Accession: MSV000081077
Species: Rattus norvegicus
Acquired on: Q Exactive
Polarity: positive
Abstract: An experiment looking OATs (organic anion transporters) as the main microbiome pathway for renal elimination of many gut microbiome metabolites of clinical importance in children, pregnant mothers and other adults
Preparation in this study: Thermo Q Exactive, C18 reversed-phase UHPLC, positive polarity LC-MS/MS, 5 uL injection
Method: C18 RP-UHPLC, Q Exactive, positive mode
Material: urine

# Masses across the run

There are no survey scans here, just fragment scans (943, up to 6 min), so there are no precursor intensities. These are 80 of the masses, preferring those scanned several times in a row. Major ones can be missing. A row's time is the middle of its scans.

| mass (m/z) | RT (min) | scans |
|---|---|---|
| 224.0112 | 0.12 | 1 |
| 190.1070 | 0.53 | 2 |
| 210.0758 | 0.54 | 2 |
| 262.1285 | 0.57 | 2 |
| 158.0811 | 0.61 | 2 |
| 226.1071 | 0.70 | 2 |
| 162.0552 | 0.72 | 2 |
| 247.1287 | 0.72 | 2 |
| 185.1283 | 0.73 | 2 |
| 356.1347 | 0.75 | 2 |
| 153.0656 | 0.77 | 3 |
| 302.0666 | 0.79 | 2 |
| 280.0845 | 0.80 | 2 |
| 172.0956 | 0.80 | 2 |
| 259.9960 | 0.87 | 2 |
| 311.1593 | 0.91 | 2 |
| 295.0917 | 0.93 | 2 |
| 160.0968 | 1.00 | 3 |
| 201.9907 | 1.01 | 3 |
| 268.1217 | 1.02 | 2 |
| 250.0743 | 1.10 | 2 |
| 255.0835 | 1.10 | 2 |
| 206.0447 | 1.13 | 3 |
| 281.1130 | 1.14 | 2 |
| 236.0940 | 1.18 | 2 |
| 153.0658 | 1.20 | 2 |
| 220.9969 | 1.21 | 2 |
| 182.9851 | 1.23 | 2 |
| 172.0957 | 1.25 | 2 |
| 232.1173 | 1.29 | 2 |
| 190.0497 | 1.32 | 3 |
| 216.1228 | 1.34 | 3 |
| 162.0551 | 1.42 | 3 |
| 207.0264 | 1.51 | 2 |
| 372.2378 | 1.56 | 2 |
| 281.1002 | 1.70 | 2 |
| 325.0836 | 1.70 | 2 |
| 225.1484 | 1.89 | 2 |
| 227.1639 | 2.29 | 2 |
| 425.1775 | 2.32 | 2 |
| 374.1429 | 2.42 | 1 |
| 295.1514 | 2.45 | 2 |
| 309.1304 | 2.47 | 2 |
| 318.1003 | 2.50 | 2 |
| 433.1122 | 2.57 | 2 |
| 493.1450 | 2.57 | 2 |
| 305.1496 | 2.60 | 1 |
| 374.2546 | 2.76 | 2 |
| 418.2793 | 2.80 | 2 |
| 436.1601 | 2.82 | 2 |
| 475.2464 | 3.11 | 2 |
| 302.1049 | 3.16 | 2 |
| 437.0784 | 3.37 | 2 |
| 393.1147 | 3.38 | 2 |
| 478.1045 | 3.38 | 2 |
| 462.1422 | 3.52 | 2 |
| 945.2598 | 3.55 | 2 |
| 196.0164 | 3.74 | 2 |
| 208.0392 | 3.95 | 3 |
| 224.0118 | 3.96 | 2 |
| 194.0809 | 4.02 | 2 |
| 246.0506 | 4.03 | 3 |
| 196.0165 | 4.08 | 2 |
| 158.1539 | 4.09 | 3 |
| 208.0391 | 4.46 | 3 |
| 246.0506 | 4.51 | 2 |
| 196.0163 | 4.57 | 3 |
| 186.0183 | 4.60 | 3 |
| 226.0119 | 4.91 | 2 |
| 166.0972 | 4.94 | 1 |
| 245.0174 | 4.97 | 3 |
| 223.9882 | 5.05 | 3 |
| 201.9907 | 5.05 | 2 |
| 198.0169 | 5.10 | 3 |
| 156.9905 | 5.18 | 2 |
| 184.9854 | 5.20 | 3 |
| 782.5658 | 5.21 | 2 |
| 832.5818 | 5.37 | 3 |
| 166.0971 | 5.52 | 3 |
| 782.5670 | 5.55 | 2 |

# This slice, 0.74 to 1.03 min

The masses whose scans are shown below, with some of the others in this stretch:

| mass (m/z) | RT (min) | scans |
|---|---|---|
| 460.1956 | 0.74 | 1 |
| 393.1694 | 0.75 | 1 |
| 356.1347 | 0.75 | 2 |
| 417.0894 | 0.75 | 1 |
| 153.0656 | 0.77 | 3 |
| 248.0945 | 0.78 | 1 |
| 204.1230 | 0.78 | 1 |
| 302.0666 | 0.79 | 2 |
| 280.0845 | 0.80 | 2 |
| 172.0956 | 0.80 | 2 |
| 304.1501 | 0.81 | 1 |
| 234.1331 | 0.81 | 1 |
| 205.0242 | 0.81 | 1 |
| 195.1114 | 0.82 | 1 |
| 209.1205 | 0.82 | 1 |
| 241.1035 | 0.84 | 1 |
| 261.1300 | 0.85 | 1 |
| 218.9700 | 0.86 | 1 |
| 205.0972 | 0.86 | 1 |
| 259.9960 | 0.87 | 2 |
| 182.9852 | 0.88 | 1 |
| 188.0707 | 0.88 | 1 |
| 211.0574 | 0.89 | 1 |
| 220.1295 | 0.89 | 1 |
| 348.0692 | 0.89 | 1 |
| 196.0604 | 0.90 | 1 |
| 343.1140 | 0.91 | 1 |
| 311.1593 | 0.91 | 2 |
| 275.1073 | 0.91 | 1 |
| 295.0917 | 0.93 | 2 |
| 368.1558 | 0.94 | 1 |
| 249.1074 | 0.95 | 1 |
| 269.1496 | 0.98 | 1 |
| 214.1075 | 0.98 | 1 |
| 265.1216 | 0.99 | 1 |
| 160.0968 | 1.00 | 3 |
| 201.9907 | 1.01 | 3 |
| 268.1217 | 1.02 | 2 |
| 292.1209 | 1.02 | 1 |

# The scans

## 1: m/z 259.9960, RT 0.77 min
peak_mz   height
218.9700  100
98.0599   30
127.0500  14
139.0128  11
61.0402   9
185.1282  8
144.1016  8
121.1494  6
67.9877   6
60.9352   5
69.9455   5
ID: Candidate ion formulas, none certain: C10H11ClNOS2+, score 0.14.

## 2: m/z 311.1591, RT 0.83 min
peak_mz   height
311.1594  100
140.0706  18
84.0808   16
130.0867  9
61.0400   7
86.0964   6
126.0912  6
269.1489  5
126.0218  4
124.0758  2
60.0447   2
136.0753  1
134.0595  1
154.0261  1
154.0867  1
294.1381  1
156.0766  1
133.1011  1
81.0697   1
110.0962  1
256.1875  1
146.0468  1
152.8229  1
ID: Likely formula C15H22N2O5 ([M+H]+, ion C15H23N2O5+). (p = 0.78). Likely class: Carboxylic acids and derivatives.
Assigned peaks: m/z 311.1594 C15H23N2O5+ (precursor); m/z 269.1489 C13H21N2O4+ (C2H2O lost); m/z 154.0867 C8H12NO2+; m/z 140.0706 C7H10NO2+; m/z 136.0753 C8H10NO+; m/z 134.0595 C8H8NO+; m/z 133.1011 C10H13+; m/z 130.0867 C6H12NO2+; m/z 126.0912 C7H12NO+; m/z 124.0758 C7H10NO+; m/z 110.0962 C7H12N+; m/z 86.0964 C5H12N+; m/z 84.0808 C5H10N+; m/z 81.0697 C6H9+; m/z 60.0447 C2H6NO+

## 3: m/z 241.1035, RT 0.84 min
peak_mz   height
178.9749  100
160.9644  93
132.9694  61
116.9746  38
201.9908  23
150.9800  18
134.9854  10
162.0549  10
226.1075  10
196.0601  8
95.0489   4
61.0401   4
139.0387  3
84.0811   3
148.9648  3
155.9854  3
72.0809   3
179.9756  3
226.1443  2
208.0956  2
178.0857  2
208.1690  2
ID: Best ion formula, uncertain: C10H18NaO5+. This ion alone may not settle the call. Much of the strong signal is not assigned to this ion.

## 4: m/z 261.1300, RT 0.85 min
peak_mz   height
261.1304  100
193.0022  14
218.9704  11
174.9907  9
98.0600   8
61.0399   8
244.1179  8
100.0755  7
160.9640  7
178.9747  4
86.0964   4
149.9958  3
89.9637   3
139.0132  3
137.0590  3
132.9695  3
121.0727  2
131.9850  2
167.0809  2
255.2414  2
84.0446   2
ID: No annotation.

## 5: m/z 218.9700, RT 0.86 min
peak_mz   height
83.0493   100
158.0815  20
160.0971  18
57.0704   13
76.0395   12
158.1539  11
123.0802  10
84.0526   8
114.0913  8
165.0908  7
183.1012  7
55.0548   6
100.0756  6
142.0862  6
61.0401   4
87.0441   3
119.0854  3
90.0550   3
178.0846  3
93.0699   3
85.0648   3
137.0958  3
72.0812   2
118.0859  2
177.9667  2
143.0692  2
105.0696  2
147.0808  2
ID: No annotation.

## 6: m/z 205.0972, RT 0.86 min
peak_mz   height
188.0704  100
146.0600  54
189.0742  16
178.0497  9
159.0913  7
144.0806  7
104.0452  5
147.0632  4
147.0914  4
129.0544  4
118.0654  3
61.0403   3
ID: Neutral formula C11H12N2O2 ([M+H]+); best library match Tryptophan, SMILES NC(Cc1c[nH]c2ccccc12)C(=O)O. Alternative with the same formula: O=C(O)CNCc1c[nH]c2ccccc12. (Organoheterocyclic compounds / Indoles and derivatives).
Assigned peaks: m/z 188.0704 C11H10NO2+ (NH3 lost); m/z 159.0913 C10H11N2+ (CH2O2 lost); m/z 146.0600 C9H8NO+ (C2H5NO lost); m/z 144.0806 C10H10N+ (CH3NO2 lost); m/z 118.0654 C8H8N+ (C3H5NO2 lost)

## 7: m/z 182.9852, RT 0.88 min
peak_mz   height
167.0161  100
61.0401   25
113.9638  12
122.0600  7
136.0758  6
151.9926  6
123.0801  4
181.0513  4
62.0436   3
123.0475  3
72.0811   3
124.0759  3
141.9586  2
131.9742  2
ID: Likely inorganic or metal-containing ion. This scan alone may not settle the call. (p = 0.78)

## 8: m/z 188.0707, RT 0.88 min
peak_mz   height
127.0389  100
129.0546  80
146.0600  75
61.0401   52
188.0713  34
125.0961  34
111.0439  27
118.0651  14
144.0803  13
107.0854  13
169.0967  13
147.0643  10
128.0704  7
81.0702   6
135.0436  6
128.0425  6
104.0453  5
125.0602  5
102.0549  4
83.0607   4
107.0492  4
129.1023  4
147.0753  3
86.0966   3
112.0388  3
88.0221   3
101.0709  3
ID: Elutes with scan 6, and together they fit one molecule, C11H12N2O2, as [M+H]+ there and [M+H-NH3]+ here. That would make the ion C11H10NO2+.

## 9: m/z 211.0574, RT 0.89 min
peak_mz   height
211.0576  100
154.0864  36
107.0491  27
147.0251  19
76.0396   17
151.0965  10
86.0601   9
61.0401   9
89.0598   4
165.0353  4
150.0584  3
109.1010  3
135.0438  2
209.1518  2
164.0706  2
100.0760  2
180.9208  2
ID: Composition C8H12NaO5+; not identified further. This ion alone may not settle the call.

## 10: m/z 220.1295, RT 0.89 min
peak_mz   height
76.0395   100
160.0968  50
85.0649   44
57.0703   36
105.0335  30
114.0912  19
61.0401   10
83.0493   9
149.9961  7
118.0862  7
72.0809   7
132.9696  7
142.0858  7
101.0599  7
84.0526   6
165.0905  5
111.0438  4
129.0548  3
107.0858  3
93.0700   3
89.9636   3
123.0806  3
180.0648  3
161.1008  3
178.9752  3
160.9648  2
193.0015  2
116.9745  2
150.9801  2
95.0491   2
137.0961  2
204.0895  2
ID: Low-mass fragments fit 160.0968 C7H14NO3+, 118.0862 C5H12NO2+, 114.0912 C6H12NO+, 101.0599 C5H9O2+, 85.0649 C5H9O+, 83.0493 C5H7O+, 76.0395 C2H6NO2+, 72.0809 C4H10N+, 57.0703 C4H9+. Candidate ion formulas, none certain: C8H18N3O4+, score 0.21.

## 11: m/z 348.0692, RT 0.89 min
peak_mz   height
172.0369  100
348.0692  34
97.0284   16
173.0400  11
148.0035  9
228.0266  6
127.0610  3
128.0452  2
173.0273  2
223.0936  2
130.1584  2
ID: Likely formula C14H15NO8 ([M+Na]+, ion C14H15NNaO8+). (p = 0.74). Likely class: Organooxygen compounds.
Chance of each structure for C14H15NO8 [M+Na]+: Dihyroxy-1H-indole glucuronide I, O=C(O)C1OC(Oc2cc3[nH]ccc3cc2O)C(O)C(O)C1O 5%; O=C(O)C1OC(OC2C=NOc3ccccc32)C(O)C(O)C1O (in silico) 5%; none of these 90%
Assigned peaks: m/z 348.0692 C14H15NNaO8+ (precursor); m/z 228.0266 C10H7NNaO4+; m/z 172.0369 C8H7NNaO2+; m/z 97.0284 C5H5O2+

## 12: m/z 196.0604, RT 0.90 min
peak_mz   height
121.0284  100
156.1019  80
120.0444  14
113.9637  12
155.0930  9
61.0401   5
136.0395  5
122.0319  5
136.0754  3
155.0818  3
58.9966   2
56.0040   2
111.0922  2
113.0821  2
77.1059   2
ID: Likely formula C9H9NO4 ([M+H]+, ion C9H10NO4+). (p = 0.97).
Assigned peaks: m/z 136.0395 C7H6NO2+ (C2H4O2 lost); m/z 121.0284 C7H5O2+ (C2H5NO2 lost); m/z 120.0444 C7H6NO+ (C2H4O3 lost)

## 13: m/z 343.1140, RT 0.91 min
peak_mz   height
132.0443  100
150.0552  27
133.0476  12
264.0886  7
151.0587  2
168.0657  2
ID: Comes out with scan 11, and the two masses fit one molecule, C14H15NO8, as [M+Na]+ there and [M+NH4]+ here. That would make the ion C14H19N2O8+.
Chance of each structure for C14H15NO8 [M+NH4]+: O=C1Nc2ccccc2C1OC1OC(C(=O)O)C(O)C(O)C1O (in silico) 15%; none of these 85%
Assigned peaks: m/z 150.0552 C8H8NO2+; m/z 132.0443 C8H6NO+

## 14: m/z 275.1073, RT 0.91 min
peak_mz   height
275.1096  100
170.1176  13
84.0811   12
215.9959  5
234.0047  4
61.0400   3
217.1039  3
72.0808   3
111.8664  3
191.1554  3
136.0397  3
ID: Low-mass fragments fit 170.1176 C9H16NO2+, 84.0811 C5H10N+, 72.0808 C4H10N+.

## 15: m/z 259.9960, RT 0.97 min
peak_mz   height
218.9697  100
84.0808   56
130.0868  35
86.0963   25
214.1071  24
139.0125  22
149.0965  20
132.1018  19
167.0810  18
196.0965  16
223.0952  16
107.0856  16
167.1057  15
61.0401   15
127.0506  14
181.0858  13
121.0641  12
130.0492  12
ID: No annotation.

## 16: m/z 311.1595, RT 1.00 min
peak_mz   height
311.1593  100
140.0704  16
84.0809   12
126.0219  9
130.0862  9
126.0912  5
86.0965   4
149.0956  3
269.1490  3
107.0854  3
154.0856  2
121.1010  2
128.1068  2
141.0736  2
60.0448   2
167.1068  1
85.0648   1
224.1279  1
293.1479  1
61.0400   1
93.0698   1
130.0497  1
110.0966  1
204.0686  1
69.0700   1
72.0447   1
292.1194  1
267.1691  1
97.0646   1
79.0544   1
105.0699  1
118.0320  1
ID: Likely formula C15H22N2O5 ([M+H]+, ion C15H23N2O5+). (p = 0.93). Likely class: Carboxylic acids and derivatives.
Chance of each structure for C15H22N2O5 [M+H]+: COc1cn(CCCCC(NC(C)=O)C(=O)O)c(C)cc1=O (in silico) 7%; CCc1c(O)c(=O)ccn1CCCCC(NC(C)=O)C(=O)O (in silico) 3%; none of these 90%
Assigned peaks: m/z 311.1593 C15H23N2O5+ (precursor); m/z 269.1490 C13H21N2O4+ (C2H2O lost); m/z 267.1691 C14H23N2O3+ (CO2 lost); m/z 224.1279 C12H18NO3+ (C3H5NO2 lost); m/z 167.1068 C10H15O2+; m/z 154.0856 C8H12NO2+; m/z 149.0956 C10H13O+; m/z 140.0704 C7H10NO2+; m/z 130.0862 C6H12NO2+; m/z 130.0497 C5H8NO3+; m/z 128.1068 C7H14NO+; m/z 126.0912 C7H12NO+; m/z 121.1010 C9H13+; m/z 110.0966 C7H12N+; m/z 107.0854 C8H11+; m/z 97.0646 C6H9O+; m/z 93.0698 C7H9+; m/z 86.0965 C5H12N+; m/z 85.0648 C5H9O+; m/z 84.0809 C5H10N+; m/z 72.0447 C3H6NO+; m/z 69.0700 C5H9+; m/z 60.0448 C2H6NO+

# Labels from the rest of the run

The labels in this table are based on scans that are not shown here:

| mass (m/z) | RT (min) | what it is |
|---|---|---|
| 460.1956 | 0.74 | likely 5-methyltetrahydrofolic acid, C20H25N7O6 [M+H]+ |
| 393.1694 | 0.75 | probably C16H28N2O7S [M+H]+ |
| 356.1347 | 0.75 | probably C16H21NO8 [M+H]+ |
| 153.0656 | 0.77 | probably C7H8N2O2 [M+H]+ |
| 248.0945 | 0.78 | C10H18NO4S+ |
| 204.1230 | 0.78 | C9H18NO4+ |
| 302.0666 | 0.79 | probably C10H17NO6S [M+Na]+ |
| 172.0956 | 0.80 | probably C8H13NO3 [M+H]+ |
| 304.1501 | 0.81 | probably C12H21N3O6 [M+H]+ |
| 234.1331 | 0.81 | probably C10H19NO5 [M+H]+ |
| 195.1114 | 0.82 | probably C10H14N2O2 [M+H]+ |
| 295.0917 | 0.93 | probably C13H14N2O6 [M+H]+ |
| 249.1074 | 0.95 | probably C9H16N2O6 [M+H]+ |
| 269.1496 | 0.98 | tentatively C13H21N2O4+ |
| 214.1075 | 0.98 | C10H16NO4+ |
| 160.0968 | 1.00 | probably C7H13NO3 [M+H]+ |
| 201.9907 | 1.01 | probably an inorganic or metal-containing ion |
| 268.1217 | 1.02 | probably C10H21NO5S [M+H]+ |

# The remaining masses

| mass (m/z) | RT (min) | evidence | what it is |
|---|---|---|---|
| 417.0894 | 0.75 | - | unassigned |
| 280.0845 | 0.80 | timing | probably [M+H]+ of the molecule that gives 302.0666 (C10H17NO6S) |
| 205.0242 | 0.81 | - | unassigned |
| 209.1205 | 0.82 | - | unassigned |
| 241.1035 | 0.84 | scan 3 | tentatively C10H18NaO5+ (the spectrum may be mixed) |
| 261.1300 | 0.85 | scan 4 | unassigned |
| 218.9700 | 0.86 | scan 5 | unassigned |
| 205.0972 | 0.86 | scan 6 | putatively Tryptophan or an isomer, C11H12N2O2 [M+H]+ |
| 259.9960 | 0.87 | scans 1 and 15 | unassigned |
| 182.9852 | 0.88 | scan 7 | probably an inorganic or metal-containing ion |
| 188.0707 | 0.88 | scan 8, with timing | probably [M+H-NH3]+ of the molecule that gives 205.0972 (putatively Tryptophan or an isomer) |
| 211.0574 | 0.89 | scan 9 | probably C8H12NaO5+ |
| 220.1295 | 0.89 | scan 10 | unassigned |
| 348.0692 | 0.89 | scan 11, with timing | probably [M+Na]+ of the molecule that gives 343.1140 (C14H15NO8) |
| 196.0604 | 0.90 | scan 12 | probably C9H9NO4 [M+H]+ |
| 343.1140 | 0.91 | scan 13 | probably C14H15NO8 [M+NH4]+ |
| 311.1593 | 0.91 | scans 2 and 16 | probably C15H22N2O5 [M+H]+ |
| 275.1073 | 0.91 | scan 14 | unassigned |
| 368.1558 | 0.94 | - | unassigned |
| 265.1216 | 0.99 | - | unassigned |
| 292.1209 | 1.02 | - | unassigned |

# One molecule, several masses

- At 0.79 min, 2 masses probably come from one molecule, C10H17NO6S: 302.0666 [M+Na]+ and 280.0845 [M+H]+.
- At 0.86 min, 2 masses probably come from one molecule, putatively Tryptophan or an isomer (C11H12N2O2): 205.0972 [M+H]+ and 188.0707 [M+H-NH3]+.
- At 0.91 min, 2 masses probably come from one molecule, C14H15NO8: 343.1140 [M+NH4]+ and 348.0692 [M+Na]+.